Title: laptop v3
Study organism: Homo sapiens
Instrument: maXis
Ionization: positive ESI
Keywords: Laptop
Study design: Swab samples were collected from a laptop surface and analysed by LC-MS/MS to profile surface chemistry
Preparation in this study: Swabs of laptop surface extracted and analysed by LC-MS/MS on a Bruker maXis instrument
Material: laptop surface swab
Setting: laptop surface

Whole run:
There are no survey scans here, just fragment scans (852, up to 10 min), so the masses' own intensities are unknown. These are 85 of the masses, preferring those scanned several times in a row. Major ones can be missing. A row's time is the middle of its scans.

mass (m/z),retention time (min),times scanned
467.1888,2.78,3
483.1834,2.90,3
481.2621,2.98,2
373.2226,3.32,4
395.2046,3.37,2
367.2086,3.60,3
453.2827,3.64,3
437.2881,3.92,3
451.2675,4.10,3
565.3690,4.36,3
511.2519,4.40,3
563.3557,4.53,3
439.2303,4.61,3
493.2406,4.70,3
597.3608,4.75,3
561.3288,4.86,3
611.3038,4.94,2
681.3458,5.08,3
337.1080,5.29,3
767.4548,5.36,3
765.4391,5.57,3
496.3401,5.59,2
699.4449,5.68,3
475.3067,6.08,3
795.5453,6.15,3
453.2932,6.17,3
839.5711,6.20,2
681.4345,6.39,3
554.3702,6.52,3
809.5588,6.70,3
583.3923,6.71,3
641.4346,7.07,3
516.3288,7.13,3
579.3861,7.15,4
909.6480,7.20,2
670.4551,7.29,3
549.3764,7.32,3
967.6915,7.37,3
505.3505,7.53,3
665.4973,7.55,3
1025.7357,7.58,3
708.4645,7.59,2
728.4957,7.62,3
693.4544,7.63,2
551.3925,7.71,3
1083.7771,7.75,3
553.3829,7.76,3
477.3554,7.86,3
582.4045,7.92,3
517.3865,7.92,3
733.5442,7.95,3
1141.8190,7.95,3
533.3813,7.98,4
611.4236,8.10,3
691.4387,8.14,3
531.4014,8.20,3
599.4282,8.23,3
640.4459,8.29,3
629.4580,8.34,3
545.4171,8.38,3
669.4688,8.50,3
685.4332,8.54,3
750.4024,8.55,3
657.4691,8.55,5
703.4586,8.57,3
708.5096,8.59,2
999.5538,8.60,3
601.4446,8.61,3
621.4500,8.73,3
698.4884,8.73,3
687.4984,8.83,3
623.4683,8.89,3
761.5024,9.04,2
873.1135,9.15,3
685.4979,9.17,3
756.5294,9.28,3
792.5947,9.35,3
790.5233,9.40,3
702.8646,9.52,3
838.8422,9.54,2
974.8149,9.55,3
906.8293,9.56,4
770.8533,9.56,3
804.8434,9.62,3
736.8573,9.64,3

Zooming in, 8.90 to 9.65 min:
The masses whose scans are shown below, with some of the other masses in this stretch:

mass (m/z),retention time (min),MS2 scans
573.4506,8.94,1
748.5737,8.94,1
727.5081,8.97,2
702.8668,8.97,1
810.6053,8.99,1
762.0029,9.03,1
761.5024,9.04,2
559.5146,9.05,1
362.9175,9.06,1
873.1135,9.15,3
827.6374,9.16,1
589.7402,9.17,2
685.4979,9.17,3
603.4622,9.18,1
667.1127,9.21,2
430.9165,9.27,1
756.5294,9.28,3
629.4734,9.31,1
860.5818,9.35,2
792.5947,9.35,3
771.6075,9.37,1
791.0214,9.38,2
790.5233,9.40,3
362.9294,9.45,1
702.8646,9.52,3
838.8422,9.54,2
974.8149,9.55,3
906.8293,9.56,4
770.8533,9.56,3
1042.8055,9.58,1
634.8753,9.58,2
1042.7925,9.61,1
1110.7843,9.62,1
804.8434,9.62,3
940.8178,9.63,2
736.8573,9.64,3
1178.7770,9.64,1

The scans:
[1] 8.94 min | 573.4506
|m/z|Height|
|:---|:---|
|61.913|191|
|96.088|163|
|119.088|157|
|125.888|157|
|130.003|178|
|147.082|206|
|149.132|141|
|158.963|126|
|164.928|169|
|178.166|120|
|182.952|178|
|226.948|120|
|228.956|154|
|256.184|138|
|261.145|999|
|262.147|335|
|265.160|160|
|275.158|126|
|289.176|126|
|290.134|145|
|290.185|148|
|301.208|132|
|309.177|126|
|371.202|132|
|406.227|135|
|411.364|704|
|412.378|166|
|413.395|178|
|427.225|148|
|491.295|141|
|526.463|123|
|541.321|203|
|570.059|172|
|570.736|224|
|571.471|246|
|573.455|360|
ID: Tentative composition C36H61O5+. This scan alone may not settle the call. Much of the strong signal is not assigned to this ion.

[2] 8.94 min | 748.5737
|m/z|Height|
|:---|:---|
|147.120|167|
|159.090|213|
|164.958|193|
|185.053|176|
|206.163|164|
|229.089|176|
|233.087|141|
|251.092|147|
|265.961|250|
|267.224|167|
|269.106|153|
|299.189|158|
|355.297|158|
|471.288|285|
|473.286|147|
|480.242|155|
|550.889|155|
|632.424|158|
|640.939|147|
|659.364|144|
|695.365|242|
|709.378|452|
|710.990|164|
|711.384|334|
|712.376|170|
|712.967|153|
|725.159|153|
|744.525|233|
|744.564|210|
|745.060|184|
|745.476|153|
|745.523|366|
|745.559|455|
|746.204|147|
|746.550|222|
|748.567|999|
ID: Tentative composition C42H79NNaO8+. Another ion of the same compound would help confirm this. Much of the strong signal is not assigned to this ion.

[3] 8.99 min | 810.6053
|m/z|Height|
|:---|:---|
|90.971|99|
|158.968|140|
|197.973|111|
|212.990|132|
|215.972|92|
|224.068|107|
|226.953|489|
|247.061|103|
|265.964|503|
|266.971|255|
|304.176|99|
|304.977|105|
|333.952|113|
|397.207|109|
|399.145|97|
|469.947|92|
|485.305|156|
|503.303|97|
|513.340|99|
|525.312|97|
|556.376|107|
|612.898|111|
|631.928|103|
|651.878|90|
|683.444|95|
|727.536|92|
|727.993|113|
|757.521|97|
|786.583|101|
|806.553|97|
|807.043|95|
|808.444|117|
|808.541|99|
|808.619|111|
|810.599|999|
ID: Tentative composition C46H85NO8P+. This scan alone may not settle the call.

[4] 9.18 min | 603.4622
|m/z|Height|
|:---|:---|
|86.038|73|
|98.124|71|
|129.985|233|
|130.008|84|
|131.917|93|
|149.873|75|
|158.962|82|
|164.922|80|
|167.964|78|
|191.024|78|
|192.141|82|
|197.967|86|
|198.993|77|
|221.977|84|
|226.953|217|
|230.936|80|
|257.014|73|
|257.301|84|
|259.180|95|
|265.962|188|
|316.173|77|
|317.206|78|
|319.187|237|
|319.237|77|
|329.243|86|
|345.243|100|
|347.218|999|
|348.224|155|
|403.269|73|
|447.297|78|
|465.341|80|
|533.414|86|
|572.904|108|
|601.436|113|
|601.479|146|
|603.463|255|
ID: Tentative composition C37H63O6+. Much of the strong signal is not assigned to this ion.

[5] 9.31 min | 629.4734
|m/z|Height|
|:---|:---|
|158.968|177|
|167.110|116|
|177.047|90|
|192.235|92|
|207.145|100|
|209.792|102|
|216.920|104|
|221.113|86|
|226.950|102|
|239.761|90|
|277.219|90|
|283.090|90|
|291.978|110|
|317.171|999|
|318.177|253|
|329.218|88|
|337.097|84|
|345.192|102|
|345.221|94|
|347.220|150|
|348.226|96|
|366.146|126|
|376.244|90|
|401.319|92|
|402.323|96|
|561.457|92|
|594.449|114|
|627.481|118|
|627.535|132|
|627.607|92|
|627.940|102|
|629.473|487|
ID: Tentative composition C39H65O6+. This scan alone may not settle the call. Much of the strong signal is not assigned to this ion.

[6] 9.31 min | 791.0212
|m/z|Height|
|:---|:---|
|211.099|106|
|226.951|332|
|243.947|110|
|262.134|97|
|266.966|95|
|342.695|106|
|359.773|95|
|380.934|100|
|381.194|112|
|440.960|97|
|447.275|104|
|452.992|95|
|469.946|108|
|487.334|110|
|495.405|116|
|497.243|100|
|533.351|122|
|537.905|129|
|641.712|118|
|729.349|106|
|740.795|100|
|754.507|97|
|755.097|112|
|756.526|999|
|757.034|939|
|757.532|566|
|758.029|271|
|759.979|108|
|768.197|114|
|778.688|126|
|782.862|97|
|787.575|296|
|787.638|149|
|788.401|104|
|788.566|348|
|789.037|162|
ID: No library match. No formula scored well. Neutral losses: CH5N to 759.979, H2S to 757.034.

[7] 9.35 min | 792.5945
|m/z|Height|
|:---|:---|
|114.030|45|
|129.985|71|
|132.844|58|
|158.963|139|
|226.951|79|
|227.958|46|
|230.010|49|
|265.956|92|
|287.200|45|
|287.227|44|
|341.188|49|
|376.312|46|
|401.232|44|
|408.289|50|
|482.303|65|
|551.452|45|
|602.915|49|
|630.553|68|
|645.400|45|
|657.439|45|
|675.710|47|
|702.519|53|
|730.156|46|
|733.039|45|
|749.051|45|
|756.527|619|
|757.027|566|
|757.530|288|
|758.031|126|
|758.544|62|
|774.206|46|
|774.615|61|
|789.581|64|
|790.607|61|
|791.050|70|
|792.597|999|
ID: Tentative composition C44H83NNaO9+. Another ion of the same compound would help confirm this. Much of the strong signal is not assigned to this ion.

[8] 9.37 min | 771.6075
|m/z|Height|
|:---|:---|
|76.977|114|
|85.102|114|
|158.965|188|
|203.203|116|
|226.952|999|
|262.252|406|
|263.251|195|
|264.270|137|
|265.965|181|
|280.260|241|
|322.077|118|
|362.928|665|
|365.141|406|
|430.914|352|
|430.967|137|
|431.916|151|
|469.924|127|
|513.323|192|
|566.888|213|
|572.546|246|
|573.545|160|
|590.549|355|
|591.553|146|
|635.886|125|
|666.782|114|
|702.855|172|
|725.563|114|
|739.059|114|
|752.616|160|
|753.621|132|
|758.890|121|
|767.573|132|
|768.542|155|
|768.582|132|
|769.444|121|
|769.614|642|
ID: Tentative composition C43H83N2O9+. Much of the strong signal is not assigned to this ion.

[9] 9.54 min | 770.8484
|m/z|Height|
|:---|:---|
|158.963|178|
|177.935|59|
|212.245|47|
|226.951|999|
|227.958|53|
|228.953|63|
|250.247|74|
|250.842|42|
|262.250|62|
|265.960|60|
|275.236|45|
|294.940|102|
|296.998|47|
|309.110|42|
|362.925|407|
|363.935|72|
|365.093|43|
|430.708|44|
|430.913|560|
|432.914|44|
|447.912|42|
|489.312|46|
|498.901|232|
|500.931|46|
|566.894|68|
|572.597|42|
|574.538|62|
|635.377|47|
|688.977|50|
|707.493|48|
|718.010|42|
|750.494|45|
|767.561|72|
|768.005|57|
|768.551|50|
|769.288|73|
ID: Reads as salt cluster ion.

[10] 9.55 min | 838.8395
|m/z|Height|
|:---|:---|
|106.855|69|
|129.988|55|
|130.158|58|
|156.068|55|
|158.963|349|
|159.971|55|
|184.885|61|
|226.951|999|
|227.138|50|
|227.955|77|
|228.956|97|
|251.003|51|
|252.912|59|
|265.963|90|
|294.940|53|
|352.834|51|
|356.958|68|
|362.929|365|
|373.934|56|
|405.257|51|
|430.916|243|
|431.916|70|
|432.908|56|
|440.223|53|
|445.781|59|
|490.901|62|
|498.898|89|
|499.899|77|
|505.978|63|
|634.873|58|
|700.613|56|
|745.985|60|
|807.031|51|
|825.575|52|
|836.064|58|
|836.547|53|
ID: Reads as salt cluster ion. This scan alone may not settle the call.

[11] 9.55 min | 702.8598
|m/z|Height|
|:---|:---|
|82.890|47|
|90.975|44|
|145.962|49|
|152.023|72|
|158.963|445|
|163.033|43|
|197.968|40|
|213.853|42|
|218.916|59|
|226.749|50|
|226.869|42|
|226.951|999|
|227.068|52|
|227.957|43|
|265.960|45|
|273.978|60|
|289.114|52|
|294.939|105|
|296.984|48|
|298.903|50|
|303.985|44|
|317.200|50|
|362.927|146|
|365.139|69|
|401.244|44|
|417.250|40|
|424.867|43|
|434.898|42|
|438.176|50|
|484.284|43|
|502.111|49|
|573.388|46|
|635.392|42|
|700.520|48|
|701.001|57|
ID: Reads as salt cluster ion.

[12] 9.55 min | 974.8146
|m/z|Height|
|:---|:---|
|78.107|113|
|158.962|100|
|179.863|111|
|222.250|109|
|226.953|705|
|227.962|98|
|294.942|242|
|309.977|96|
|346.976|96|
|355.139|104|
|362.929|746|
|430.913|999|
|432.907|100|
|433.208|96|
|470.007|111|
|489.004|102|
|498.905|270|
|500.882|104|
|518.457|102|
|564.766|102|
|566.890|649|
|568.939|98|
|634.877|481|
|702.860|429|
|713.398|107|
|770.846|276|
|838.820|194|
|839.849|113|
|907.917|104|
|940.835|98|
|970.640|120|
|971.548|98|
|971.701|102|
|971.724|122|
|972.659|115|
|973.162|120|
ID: Tentative composition C63H108NO6+. Much of the strong signal is not assigned to this ion.

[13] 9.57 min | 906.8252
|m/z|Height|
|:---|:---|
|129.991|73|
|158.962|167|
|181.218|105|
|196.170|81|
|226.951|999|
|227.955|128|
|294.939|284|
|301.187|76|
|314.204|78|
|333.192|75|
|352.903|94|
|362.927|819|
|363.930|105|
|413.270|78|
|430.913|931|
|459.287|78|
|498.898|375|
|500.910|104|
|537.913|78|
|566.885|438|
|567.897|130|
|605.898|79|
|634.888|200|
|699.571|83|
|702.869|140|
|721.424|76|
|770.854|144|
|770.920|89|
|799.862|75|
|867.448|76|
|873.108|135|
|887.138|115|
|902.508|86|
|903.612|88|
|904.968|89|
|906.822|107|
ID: Reads as salt cluster ion.

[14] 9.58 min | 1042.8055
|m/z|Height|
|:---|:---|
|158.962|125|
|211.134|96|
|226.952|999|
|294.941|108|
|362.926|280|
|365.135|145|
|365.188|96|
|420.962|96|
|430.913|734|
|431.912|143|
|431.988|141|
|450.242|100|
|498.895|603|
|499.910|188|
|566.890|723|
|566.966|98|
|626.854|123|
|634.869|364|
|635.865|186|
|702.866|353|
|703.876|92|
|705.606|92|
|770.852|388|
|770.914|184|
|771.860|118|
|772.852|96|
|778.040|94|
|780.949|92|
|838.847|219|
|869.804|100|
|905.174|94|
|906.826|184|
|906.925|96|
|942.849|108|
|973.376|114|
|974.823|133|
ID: Tentative composition C64H109NNaO8+. Another ion of the same compound would help confirm this. Much of the strong signal is not assigned to this ion.

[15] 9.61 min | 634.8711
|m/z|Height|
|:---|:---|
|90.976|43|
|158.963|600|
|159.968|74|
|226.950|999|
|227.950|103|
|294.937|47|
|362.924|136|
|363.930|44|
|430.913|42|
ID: Reads as salt cluster ion.

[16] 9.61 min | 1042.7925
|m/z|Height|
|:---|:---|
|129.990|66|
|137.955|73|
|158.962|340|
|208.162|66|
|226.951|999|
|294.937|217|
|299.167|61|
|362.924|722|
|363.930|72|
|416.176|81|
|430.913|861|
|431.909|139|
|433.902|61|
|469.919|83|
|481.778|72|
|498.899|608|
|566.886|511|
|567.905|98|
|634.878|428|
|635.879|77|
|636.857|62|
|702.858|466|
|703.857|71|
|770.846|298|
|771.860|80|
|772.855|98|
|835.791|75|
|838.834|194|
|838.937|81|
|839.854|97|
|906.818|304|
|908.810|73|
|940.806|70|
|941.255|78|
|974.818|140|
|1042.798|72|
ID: Likely salt cluster ion: C12H19O31P2Na14+.

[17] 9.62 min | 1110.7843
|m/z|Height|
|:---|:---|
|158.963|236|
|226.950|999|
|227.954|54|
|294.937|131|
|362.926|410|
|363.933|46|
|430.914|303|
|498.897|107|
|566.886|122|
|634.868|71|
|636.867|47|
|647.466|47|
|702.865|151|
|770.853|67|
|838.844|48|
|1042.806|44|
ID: Reads as salt cluster ion.

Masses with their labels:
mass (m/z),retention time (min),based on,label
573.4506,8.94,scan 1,tentatively C36H61O5+ (the spectrum may be mixed)
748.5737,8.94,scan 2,tentatively C42H79NNaO8+ (the spectrum may be mixed)
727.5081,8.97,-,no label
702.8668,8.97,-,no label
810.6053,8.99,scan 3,tentatively C46H85NO8P+
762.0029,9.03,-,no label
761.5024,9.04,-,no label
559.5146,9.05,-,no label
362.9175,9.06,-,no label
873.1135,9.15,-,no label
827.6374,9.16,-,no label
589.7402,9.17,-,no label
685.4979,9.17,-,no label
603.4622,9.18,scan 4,tentatively C37H63O6+ (the spectrum may be mixed)
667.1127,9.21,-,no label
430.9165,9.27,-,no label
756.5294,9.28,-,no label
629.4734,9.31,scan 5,tentatively C39H65O6+ (the spectrum may be mixed)
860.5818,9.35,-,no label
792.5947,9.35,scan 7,tentatively C44H83NNaO9+ (the spectrum may be mixed)
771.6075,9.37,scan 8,tentatively C43H83N2O9+ (the spectrum may be mixed)
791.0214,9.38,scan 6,no label
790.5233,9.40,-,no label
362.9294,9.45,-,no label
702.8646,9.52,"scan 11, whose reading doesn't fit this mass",no label
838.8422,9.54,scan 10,probably a salt cluster ion
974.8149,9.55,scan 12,tentatively C63H108NO6+ (the spectrum may be mixed)
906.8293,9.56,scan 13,probably a salt cluster ion
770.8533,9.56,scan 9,probably a salt cluster ion
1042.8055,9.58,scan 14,tentatively C64H109NNaO8+ (the spectrum may be mixed)
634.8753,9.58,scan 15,probably a salt cluster ion
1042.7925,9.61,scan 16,probably a salt cluster ion
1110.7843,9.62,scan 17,probably a salt cluster ion
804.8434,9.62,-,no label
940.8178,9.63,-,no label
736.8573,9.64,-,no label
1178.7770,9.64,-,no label